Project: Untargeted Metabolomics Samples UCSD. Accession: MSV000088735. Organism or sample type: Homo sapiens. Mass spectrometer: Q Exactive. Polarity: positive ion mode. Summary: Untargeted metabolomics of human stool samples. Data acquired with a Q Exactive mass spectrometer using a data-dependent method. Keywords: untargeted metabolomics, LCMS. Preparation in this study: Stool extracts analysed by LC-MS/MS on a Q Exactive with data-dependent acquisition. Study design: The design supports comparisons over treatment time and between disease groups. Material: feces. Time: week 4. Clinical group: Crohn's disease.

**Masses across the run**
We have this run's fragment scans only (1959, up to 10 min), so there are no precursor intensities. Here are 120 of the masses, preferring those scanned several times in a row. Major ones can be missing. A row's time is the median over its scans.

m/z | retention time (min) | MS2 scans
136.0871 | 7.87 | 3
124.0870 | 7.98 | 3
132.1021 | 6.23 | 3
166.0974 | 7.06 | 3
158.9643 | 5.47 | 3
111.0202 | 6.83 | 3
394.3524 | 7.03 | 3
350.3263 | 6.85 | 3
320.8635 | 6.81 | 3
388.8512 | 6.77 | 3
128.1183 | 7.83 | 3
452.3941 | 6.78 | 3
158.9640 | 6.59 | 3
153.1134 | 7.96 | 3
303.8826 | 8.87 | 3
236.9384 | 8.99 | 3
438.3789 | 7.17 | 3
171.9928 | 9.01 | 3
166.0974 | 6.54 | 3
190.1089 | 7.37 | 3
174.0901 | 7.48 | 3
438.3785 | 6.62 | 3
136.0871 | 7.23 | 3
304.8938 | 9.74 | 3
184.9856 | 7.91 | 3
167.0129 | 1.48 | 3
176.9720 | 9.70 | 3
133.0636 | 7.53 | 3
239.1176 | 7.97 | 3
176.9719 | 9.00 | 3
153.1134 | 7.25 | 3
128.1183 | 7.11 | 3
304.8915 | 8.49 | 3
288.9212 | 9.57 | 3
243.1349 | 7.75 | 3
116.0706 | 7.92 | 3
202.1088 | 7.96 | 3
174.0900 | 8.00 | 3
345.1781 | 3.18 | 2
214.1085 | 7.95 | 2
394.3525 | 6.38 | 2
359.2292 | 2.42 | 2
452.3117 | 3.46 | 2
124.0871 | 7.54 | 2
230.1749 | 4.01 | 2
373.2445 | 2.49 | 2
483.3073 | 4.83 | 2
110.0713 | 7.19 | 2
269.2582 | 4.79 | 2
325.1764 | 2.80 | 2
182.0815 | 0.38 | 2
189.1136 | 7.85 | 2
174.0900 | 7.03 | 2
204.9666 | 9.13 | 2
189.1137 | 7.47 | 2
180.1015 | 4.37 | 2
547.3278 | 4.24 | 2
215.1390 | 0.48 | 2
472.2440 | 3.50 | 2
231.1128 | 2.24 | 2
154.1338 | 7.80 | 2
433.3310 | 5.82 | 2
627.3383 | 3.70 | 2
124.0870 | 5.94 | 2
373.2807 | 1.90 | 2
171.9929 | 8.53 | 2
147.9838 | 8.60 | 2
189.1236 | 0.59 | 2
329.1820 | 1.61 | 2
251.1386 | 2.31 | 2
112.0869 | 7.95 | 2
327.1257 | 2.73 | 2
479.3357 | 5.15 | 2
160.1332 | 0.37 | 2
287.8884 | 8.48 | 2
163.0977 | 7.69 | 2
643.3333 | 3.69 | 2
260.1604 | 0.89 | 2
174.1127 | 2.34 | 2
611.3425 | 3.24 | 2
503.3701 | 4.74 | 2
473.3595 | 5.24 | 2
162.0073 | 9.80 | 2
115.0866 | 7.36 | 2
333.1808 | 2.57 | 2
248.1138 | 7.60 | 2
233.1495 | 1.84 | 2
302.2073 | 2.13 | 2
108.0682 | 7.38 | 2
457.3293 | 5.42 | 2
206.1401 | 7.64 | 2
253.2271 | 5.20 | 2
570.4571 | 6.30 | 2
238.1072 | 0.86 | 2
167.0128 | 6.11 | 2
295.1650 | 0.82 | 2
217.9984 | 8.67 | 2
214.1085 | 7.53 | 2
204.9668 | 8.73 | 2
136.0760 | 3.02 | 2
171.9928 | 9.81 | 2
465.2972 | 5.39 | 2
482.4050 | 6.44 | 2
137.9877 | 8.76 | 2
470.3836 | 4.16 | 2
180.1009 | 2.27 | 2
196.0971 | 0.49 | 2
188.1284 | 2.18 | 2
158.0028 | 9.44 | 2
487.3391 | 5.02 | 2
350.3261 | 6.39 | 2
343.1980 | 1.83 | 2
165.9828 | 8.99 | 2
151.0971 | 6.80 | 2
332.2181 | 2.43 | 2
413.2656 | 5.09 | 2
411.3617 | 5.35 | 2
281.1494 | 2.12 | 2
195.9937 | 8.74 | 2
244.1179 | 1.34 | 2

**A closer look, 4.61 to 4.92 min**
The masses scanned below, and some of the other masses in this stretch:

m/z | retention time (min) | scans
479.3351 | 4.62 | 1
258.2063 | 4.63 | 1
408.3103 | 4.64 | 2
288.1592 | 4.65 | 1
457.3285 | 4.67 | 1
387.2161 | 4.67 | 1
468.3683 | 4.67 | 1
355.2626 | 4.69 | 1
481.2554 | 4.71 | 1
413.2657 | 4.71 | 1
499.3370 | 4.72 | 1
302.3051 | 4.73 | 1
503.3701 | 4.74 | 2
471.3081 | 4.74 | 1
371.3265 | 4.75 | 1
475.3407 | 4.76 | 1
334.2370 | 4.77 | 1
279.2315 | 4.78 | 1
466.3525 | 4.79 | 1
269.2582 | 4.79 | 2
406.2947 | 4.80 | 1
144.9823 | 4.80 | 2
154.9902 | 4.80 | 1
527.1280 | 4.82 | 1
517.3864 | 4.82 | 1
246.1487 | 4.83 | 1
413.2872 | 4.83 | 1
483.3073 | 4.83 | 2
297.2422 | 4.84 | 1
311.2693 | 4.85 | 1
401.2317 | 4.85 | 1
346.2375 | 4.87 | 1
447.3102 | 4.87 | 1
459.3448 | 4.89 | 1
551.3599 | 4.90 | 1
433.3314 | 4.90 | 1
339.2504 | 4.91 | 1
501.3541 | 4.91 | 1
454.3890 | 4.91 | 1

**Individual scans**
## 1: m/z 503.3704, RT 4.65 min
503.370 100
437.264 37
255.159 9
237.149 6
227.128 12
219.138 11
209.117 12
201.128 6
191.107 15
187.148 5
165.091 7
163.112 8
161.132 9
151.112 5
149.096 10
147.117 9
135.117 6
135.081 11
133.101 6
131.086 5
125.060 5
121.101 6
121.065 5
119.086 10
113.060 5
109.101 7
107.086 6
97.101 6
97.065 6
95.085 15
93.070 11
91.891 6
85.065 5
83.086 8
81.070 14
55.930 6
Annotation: By mass alone: 165.091 C10H13O2+, 163.112 C11H15O+, 161.132 C12H17+, 151.112 C10H15O+, 149.096 C10H13O+, 147.117 C11H15+, 135.117 C10H15+, 135.081 C9H11O+, 133.101 C10H13+, 131.086 C10H11+, 125.060 C7H9O2+, 121.101 C9H13+, 121.065 C8H9O+, 119.086 C9H11+, 113.060 C6H9O2+, 109.101 C8H13+, 107.086 C8H11+, 97.101 C7H13+, 97.065 C6H9O+, 95.085 C7H11+, 93.070 C7H9+, 85.065 C5H9O+, 83.086 C6H11+, 81.070 C6H9+. No confident formula. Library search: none.

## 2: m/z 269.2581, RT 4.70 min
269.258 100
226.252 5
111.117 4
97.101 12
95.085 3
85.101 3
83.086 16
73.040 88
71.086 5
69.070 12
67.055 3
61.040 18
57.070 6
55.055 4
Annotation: C16H33N2O+; most likely C16H32N2O as [M+H]+. No structure assigned.
Assigned peaks: 269.258 precursor | 226.252 C15H32N+ (HNCO lost) | 111.117 C8H15+ | 97.101 C7H13+ | 83.086 C6H11+ | 73.040 C2H5N2O+ | 71.086 C5H11+ | 69.070 C5H9+ | 57.070 C4H9+ | 55.055 C4H7+

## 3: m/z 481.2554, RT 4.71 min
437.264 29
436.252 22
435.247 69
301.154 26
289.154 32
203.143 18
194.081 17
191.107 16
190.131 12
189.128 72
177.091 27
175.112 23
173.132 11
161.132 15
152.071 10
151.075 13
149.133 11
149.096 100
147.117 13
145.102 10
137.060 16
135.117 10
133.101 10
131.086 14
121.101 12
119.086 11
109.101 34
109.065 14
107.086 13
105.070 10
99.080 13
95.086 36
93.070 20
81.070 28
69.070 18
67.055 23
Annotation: By mass alone: 173.132 C13H17+, 161.132 C12H17+, 152.071 C8H10NO2+, 151.075 C9H11O2+, 149.133 C11H17+, 149.096 C10H13O+, 147.117 C11H15+, 145.102 C11H13+, 137.060 C8H9O2+, 135.117 C10H15+, 133.101 C10H13+, 131.086 C10H11+, 121.101 C9H13+, 119.086 C9H11+, 109.101 C8H13+, 109.065 C7H9O+, 107.086 C8H11+, 105.070 C8H9+, 99.080 C6H11O+, 95.086 C7H11+, 93.070 C7H9+, 81.070 C6H9+, 69.070 C5H9+, 67.055 C5H7+. No confident formula. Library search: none.

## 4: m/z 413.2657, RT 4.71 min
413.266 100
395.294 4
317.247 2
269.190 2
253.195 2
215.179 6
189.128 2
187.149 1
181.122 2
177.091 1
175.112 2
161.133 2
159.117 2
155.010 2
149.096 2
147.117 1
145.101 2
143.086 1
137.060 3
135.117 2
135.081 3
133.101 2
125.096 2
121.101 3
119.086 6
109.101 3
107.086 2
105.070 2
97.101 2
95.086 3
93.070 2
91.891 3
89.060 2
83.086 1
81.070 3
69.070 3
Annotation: Ion formula probably C24H38NaO4+.
Assigned peaks: 413.266 precursor | 317.247 C21H33O2+ (C3H5NaO2 lost) | 269.190 C19H25O+ | 253.195 C19H25+ | 215.179 C16H23+ | 189.128 C13H17O+ | 187.149 C14H19+ | 181.122 C11H17O2+ | 177.091 C11H13O2+ | 175.112 C12H15O+ | 161.133 C12H17+ | 159.117 C12H15+ | 149.096 C10H13O+ | 147.117 C11H15+ | 145.101 C11H13+ | 143.086 C11H11+ | 137.060 C8H9O2+ | 135.117 C10H15+ | 135.081 C9H11O+ | 133.101 C10H13+ | 125.096 C8H13O+ | 121.101 C9H13+ | 119.086 C9H11+ | 109.101 C8H13+ | 107.086 C8H11+ | 105.070 C8H9+ | 97.101 C7H13+ | 95.086 C7H11+ | 93.070 C7H9+ | 83.086 C6H11+ | 81.070 C6H9+ | 69.070 C5H9+

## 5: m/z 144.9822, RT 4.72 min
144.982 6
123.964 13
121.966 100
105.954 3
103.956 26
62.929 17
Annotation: Likely inorganic or metal-containing ion.

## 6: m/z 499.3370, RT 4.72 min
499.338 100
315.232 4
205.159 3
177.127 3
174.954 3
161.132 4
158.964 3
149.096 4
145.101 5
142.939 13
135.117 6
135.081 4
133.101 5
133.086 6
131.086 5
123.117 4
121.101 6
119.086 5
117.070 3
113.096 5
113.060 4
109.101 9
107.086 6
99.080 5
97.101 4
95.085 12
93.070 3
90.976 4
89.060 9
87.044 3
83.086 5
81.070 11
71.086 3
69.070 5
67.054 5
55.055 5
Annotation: By mass alone: 161.132 C12H17+, 149.096 C10H13O+, 145.101 C11H13+, 135.117 C10H15+, 135.081 C9H11O+, 133.101 C10H13+, 133.086 C6H13O3+, 131.086 C10H11+, 123.117 C9H15+, 121.101 C9H13+, 119.086 C9H11+, 117.070 C9H9+, 113.096 C7H13O+, 113.060 C6H9O2+, 109.101 C8H13+, 107.086 C8H11+, 99.080 C6H11O+, 97.101 C7H13+, 95.085 C7H11+, 93.070 C7H9+, 89.060 C4H9O2+, 87.044 C4H7O2+, 83.086 C6H11+, 81.070 C6H9+, 71.086 C5H11+, 69.070 C5H9+, 67.054 C5H7+, 55.055 C4H7+. Commonly read as 133.086 (polyethylene glycol unit), 89.060 (polyethylene glycol unit), though other structures fit. No confident formula. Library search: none.

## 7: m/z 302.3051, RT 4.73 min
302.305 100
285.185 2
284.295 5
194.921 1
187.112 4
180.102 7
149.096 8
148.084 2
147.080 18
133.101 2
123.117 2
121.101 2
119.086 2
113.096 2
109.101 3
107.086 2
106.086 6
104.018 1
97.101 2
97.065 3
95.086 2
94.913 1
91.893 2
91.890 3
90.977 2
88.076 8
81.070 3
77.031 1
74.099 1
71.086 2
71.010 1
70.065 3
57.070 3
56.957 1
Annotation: Ion formula C18H40NO2+; adduct and structure open.

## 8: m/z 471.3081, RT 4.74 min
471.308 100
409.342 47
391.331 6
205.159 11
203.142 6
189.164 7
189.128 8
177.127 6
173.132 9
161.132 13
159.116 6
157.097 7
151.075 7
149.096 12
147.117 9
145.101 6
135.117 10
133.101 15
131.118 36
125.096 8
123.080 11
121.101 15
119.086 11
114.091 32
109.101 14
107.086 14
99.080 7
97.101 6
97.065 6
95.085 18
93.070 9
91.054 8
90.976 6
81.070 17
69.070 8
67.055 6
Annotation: Ion formula C27H44NaO5+; adduct and structure open. Another ion of the same compound would help confirm this.
Assigned peaks: 471.308 precursor | 205.159 C14H21O+ | 203.142 C14H19O+ | 189.164 C14H21+ | 189.128 C13H17O+ | 177.127 C12H17O+ | 173.132 C13H17+ | 161.132 C12H17+ | 159.116 C12H15+ | 151.075 C9H11O2+ | 149.096 C10H13O+ | 147.117 C11H15+ | 145.101 C11H13+ | 135.117 C10H15+ | 133.101 C10H13+ | 125.096 C8H13O+ | 123.080 C8H11O+ | 121.101 C9H13+ | 119.086 C9H11+ | 109.101 C8H13+ | 107.086 C8H11+ | 99.080 C6H11O+ | 97.101 C7H13+ | 97.065 C6H9O+ | 95.085 C7H11+ | 93.070 C7H9+ | 91.054 C7H7+ | 81.070 C6H9+ | 69.070 C5H9+ | 67.055 C5H7+

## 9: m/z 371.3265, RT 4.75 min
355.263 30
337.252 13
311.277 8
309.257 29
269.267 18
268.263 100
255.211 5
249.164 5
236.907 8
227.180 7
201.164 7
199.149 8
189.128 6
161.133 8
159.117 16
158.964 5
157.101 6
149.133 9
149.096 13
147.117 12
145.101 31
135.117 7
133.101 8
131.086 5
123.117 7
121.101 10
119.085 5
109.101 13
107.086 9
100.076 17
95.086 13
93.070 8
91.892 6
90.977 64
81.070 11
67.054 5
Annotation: Ion formula C21H43N2O3+; adduct and structure open.
Assigned peaks: 268.263 C17H34NO+ | 201.164 C15H21+ | 199.149 C15H19+ | 189.128 C13H17O+ | 161.133 C12H17+ | 159.117 C12H15+ | 157.101 C12H13+ | 149.133 C11H17+ | 149.096 C10H13O+ | 147.117 C11H15+ | 145.101 C11H13+ | 135.117 C10H15+ | 133.101 C10H13+ | 131.086 C10H11+ | 123.117 C9H15+ | 121.101 C9H13+ | 119.085 C9H11+ | 109.101 C8H13+ | 107.086 C8H11+ | 100.076 C5H10NO+ | 95.086 C7H11+ | 93.070 C7H9+ | 81.070 C6H9+ | 67.054 C5H7+

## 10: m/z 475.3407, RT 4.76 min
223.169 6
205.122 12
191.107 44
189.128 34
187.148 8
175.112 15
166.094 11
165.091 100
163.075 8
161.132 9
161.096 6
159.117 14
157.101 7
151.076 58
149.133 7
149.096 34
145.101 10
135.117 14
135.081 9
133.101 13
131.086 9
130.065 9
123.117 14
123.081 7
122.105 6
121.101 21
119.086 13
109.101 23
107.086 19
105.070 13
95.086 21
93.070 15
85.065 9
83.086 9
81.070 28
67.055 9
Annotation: Ion formula C29H47O5+; adduct and structure open. A better scan would help confirm this.
Assigned peaks: 223.169 C14H23O2+ | 205.122 C13H17O2+ | 191.107 C12H15O2+ | 189.128 C13H17O+ | 187.148 C14H19+ | 175.112 C12H15O+ | 165.091 C10H13O2+ | 163.075 C10H11O2+ | 161.132 C12H17+ | 161.096 C11H13O+ | 159.117 C12H15+ | 157.101 C12H13+ | 151.076 C9H11O2+ | 149.133 C11H17+ | 149.096 C10H13O+ | 145.101 C11H13+ | 135.117 C10H15+ | 135.081 C9H11O+ | 133.101 C10H13+ | 131.086 C10H11+ | 123.117 C9H15+ | 123.081 C8H11O+ | 121.101 C9H13+ | 119.086 C9H11+ | 109.101 C8H13+ | 107.086 C8H11+ | 105.070 C8H9+ | 95.086 C7H11+ | 93.070 C7H9+ | 85.065 C5H9O+ | 83.086 C6H11+ | 81.070 C6H9+ | 67.055 C5H7+

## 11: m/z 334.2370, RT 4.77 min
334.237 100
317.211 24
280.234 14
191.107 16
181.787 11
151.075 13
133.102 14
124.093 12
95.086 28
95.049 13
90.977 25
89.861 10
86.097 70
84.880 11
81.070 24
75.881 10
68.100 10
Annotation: Ion formula probably C20H32NO3+.
Assigned peaks: 334.237 precursor | 317.211 C20H29O3+ (NH3 lost) | 191.107 C12H15O2+ | 151.075 C9H11O2+ | 133.102 C10H13+ | 95.086 C7H11+ | 95.049 C6H7O+ | 86.097 C5H12N+ | 81.070 C6H9+

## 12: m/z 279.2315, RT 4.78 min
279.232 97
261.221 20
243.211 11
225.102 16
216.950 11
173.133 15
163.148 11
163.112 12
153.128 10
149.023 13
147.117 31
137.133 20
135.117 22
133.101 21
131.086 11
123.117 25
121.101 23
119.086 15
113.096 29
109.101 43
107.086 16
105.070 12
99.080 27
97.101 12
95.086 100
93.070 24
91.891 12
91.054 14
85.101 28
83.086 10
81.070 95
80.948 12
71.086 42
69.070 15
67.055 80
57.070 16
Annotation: Ion formula C18H31O2+; adduct and structure open.
Assigned peaks: 279.232 precursor | 261.221 C18H29O+ (H2O lost) | 243.211 C18H27+ (2 H2O lost) | 163.148 C12H19+ | 163.112 C11H15O+ | 153.128 C10H17O+ | 147.117 C11H15+ | 137.133 C10H17+ | 135.117 C10H15+ | 133.101 C10H13+ | 131.086 C10H11+ | 123.117 C9H15+ | 121.101 C9H13+ | 119.086 C9H11+ | 113.096 C7H13O+ | 109.101 C8H13+ | 107.086 C8H11+ | 105.070 C8H9+ | 99.080 C6H11O+ | 97.101 C7H13+ | 95.086 C7H11+ | 93.070 C7H9+ | 91.054 C7H7+ | 85.101 C6H13+ | 83.086 C6H11+ | 81.070 C6H9+ | 71.086 C5H11+ | 69.070 C5H9+ | 67.055 C5H7+ | 57.070 C4H9+

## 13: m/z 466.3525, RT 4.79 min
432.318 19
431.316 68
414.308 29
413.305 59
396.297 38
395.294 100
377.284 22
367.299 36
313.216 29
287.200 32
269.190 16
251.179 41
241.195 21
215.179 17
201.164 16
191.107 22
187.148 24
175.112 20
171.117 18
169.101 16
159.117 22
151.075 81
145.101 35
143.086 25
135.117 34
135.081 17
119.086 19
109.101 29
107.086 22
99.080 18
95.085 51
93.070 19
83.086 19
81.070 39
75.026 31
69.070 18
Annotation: C27H48NO5+; most likely C27H44O5 as [M+NH4]+. No structure assigned.
Assigned peaks: 431.316 C27H43O4+ (H2O + NH3 lost) | 413.305 C27H41O3+ (2 H2O + NH3 lost) | 395.294 C27H39O2+ | 377.284 C27H37O+ | 367.299 C26H39O+ | 251.179 C19H23+ | 241.195 C18H25+ | 215.179 C16H23+ | 201.164 C15H21+ | 191.107 C12H15O2+ | 187.148 C14H19+ | 175.112 C12H15O+ | 171.117 C13H15+ | 169.101 C13H13+ | 159.117 C12H15+ | 151.075 C9H11O2+ | 145.101 C11H13+ | 143.086 C11H11+ | 135.117 C10H15+ | 135.081 C9H11O+ | 119.086 C9H11+ | 109.101 C8H13+ | 107.086 C8H11+ | 99.080 C6H11O+ | 95.085 C7H11+ | 93.070 C7H9+ | 83.086 C6H11+ | 81.070 C6H9+ | 69.070 C5H9+
Chance of each structure for C27H44O5 [M+NH4]+: 2-Deoxyecdysone, CC(C(O)CCC(C)(C)O)C1CCC2(O)C3=CC(=O)C4CC(O)CCC4(C)C3CCC12C (9%) | 22-Deoxyecdysone, CC(CCCC(C)(C)O)C1CCC2(O)C3=CC(=O)C4CC(O)C(O)CC4(C)C3CCC12C (3%) | not listed (88%)

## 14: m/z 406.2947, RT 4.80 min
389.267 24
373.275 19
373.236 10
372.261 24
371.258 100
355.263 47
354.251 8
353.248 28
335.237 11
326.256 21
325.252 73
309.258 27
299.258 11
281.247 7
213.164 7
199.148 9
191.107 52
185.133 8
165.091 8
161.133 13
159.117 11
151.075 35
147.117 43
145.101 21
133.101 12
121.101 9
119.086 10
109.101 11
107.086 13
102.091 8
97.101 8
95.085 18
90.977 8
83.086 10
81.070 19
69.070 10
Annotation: Ion formula C24H40NO4+; adduct and structure open.
Assigned peaks: 389.267 C24H37O4+ (NH3 lost) | 371.258 C24H35O3+ (H2O + NH3 lost) | 353.248 C24H33O2+ (2 H2O + NH3 lost) | 335.237 C24H31O+ | 325.252 C23H33O+ | 309.258 C23H33+ | 299.258 C18H35O3+ | 213.164 C16H21+ | 199.148 C15H19+ | 191.107 C12H15O2+ | 185.133 C14H17+ | 165.091 C10H13O2+ | 161.133 C12H17+ | 159.117 C12H15+ | 151.075 C9H11O2+ | 147.117 C11H15+ | 145.101 C11H13+ | 133.101 C10H13+ | 121.101 C9H13+ | 119.086 C9H11+ | 109.101 C8H13+ | 107.086 C8H11+ | 97.101 C7H13+ | 95.085 C7H11+ | 83.086 C6H11+ | 81.070 C6H9+ | 69.070 C5H9+

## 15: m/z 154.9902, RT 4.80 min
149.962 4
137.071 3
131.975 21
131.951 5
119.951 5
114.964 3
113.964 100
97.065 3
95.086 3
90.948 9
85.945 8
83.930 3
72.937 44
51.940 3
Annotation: Likely inorganic or metal-containing ion.

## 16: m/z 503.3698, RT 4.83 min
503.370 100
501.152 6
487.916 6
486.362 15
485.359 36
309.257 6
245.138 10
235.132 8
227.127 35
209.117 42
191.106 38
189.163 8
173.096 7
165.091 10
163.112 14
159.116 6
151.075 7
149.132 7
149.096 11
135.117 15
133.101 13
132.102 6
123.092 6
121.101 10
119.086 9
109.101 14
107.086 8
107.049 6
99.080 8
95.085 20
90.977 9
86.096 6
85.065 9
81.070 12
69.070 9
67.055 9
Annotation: Precursor loses H2O to 485.359. Tentative formulas, best first: C26H51N2O7+, score 0.56. Top candidate: [M+H]+ of C26H50N2O7. Under C26H51N2O7+: fragment formulas: 485.359 C26H49N2O6+, 309.257 C23H33+, 245.138 C12H21O5+, 227.127 C12H19O4+, 209.117 C12H17O3+, 191.106 C12H15O2+, 189.163 C14H21+, 173.096 C12H13O+, 165.091 C10H13O2+, 163.112 C11H15O+, 159.116 C12H15+, 151.075 C9H11O2+, 149.132 C11H17+, 149.096 C10H13O+, 135.117 C10H15+, 133.101 C10H13+, 132.102 C6H14NO2+, 123.092 C7H11N2+, 121.101 C9H13+, 119.086 C9H11+, 109.101 C8H13+, 107.086 C8H11+, 107.049 C7H7O+, 99.080 C6H11O+, 95.085 C7H11+, 86.096 C5H12N+, 85.065 C5H9O+, 81.070 C6H9+, 69.070 C5H9+, 67.055 C5H7+. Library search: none.

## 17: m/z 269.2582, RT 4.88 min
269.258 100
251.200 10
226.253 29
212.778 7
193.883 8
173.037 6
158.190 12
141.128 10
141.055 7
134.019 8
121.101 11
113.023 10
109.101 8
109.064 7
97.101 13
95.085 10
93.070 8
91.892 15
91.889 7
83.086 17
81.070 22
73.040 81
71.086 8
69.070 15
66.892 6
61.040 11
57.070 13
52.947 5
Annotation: C16H33N2O+; most likely C16H32N2O as [M+H]+. No structure assigned.
Assigned peaks: 269.258 precursor | 226.253 C15H32N+ (HNCO lost) | 158.190 C10H24N+ | 141.128 C9H17O+ | 121.101 C9H13+ | 109.101 C8H13+ | 109.064 C7H9O+ | 97.101 C7H13+ | 95.085 C7H11+ | 93.070 C7H9+ | 83.086 C6H11+ | 81.070 C6H9+ | 73.040 C2H5N2O+ | 71.086 C5H11+ | 69.070 C5H9+ | 57.070 C4H9+

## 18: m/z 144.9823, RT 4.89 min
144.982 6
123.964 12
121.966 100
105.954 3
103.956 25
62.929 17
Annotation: Likely inorganic or metal-containing ion.

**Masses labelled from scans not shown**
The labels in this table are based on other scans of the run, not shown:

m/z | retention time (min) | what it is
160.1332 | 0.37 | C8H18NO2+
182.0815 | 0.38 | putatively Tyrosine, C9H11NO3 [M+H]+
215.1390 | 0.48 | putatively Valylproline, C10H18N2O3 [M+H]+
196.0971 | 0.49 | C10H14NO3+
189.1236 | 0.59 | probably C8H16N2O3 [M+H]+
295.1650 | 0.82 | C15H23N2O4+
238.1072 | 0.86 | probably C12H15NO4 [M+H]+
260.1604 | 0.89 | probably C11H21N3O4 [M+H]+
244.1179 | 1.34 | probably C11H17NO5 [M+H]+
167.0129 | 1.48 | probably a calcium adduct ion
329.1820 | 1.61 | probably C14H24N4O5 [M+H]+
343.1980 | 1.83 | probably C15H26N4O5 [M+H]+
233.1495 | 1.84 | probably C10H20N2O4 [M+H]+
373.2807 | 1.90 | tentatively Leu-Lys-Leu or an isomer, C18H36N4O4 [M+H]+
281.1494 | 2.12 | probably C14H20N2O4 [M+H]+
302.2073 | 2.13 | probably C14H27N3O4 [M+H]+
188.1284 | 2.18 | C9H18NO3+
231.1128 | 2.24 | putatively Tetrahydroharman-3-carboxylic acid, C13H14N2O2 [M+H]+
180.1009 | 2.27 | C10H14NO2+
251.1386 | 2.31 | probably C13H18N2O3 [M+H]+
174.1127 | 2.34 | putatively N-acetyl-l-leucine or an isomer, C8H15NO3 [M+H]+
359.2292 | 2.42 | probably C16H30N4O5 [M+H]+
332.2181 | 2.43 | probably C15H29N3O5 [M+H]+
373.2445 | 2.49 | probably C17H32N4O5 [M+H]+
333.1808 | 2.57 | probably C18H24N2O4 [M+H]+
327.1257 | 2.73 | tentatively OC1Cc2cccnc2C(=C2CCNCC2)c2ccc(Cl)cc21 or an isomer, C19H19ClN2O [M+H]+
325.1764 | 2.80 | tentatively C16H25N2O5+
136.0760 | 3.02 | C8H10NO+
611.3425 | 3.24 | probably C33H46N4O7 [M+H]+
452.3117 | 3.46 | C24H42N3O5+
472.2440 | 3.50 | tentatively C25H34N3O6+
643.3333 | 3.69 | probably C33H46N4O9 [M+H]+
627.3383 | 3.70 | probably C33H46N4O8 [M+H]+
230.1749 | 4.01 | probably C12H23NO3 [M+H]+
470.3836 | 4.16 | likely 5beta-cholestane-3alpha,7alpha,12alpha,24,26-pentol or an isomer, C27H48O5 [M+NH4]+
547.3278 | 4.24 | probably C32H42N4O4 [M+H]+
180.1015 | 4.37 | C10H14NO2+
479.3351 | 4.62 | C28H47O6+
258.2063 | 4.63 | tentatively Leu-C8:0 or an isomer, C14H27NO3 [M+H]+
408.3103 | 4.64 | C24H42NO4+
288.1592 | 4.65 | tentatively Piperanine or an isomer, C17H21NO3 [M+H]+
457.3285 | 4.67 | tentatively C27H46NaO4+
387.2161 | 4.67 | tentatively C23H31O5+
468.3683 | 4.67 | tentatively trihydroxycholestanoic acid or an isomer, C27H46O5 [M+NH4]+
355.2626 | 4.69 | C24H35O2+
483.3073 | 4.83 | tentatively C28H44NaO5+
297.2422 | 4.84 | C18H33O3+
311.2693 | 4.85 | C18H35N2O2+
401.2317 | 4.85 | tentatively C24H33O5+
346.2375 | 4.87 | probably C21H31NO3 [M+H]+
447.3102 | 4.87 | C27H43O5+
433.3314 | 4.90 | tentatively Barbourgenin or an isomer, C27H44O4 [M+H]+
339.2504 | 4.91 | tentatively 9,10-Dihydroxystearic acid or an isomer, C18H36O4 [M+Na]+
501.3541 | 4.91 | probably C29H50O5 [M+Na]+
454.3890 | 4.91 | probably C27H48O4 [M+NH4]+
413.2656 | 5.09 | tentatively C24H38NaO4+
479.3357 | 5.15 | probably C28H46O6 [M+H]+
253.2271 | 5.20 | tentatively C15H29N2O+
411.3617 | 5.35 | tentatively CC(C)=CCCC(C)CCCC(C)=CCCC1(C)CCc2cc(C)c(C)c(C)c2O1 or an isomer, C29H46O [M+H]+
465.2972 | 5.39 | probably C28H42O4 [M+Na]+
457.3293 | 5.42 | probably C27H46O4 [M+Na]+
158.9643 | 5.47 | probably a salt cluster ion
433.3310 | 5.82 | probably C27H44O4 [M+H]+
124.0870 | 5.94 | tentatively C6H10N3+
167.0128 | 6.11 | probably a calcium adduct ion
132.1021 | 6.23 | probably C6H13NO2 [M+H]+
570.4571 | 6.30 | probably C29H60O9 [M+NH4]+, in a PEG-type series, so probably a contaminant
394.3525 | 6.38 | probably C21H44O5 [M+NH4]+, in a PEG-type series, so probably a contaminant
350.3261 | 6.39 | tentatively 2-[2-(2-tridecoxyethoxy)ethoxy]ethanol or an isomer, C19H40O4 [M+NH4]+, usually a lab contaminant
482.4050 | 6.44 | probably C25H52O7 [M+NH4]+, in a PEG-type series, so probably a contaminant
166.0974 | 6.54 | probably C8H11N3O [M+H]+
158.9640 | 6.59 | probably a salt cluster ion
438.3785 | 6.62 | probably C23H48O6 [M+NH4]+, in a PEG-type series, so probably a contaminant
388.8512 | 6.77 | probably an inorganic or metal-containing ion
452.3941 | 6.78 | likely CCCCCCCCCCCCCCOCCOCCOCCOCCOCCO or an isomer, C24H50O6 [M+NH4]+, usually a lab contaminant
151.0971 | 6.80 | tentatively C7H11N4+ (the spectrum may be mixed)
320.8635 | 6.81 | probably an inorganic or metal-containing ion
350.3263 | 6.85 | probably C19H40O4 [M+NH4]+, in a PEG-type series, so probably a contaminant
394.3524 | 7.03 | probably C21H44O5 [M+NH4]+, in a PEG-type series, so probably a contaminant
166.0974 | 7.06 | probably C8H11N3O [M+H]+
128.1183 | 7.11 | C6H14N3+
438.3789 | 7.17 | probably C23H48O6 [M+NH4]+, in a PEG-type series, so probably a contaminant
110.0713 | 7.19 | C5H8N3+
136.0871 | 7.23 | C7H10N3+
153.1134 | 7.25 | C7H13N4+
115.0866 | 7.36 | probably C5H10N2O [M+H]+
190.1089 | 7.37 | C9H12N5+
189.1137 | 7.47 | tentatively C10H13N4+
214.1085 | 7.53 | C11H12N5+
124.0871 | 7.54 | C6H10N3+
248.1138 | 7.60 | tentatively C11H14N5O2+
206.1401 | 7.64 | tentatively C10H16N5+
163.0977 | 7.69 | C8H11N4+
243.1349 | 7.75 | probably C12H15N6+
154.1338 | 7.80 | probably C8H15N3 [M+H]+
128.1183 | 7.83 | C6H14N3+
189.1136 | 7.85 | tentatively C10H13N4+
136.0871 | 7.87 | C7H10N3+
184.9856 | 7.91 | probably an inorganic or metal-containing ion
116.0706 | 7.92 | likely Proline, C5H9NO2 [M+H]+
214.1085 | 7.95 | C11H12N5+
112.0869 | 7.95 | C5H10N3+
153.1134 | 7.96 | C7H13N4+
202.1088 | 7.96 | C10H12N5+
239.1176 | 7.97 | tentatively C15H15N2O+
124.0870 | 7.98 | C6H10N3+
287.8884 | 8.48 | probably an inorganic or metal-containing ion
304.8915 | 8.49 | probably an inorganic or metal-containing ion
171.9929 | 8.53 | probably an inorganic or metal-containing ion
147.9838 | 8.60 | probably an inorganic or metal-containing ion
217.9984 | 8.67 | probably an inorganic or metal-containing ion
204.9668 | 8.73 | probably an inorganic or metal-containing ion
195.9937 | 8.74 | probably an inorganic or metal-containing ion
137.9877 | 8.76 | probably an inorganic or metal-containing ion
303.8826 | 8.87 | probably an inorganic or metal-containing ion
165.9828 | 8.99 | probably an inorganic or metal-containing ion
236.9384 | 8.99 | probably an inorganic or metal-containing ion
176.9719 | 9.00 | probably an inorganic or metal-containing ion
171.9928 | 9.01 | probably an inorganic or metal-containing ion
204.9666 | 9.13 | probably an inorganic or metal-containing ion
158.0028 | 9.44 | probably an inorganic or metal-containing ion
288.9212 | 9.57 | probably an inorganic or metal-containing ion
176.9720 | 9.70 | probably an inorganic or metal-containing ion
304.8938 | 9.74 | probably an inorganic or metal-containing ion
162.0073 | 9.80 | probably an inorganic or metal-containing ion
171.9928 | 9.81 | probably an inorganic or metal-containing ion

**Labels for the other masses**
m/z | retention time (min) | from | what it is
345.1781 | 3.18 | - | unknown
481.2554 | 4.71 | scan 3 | unknown
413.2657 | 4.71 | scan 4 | tentatively C24H38NaO4+
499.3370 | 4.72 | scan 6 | unknown
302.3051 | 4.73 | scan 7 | probably C18H40NO2+
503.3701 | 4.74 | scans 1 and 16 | unknown
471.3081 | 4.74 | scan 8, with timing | probably [M+Na]+ of the molecule that gives 466.3525 (C27H44O5)
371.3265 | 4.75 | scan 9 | C21H43N2O3+
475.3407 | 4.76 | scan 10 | probably C29H47O5+
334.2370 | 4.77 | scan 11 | tentatively C20H32NO3+
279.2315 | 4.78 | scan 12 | C18H31O2+
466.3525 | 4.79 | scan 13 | probably C27H44O5 [M+NH4]+
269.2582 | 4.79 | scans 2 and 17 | probably C16H32N2O [M+H]+
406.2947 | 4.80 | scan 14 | C24H40NO4+
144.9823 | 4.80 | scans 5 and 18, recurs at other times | probably an inorganic or metal-containing ion (perhaps background, or a peak's tail)
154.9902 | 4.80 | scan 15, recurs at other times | probably an inorganic or metal-containing ion (perhaps background, or a peak's tail)
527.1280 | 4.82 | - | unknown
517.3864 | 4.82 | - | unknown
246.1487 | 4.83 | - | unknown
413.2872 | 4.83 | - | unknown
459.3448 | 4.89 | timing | probably [M+Na]+ of the molecule that gives 454.3890 (C27H48O4)
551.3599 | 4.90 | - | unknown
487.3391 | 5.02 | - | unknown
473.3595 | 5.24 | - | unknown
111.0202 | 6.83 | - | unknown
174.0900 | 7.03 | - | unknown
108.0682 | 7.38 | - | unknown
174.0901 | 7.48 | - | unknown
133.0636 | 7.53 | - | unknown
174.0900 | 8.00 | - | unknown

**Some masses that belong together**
- At 4.79 min, 2 masses probably come from one molecule, C27H44O5: 466.3525 [M+NH4]+ and 471.3081 [M+Na]+.
- At 4.91 min, 2 masses probably come from one molecule, C27H48O4: 454.3890 [M+NH4]+ and 459.3448 [M+Na]+.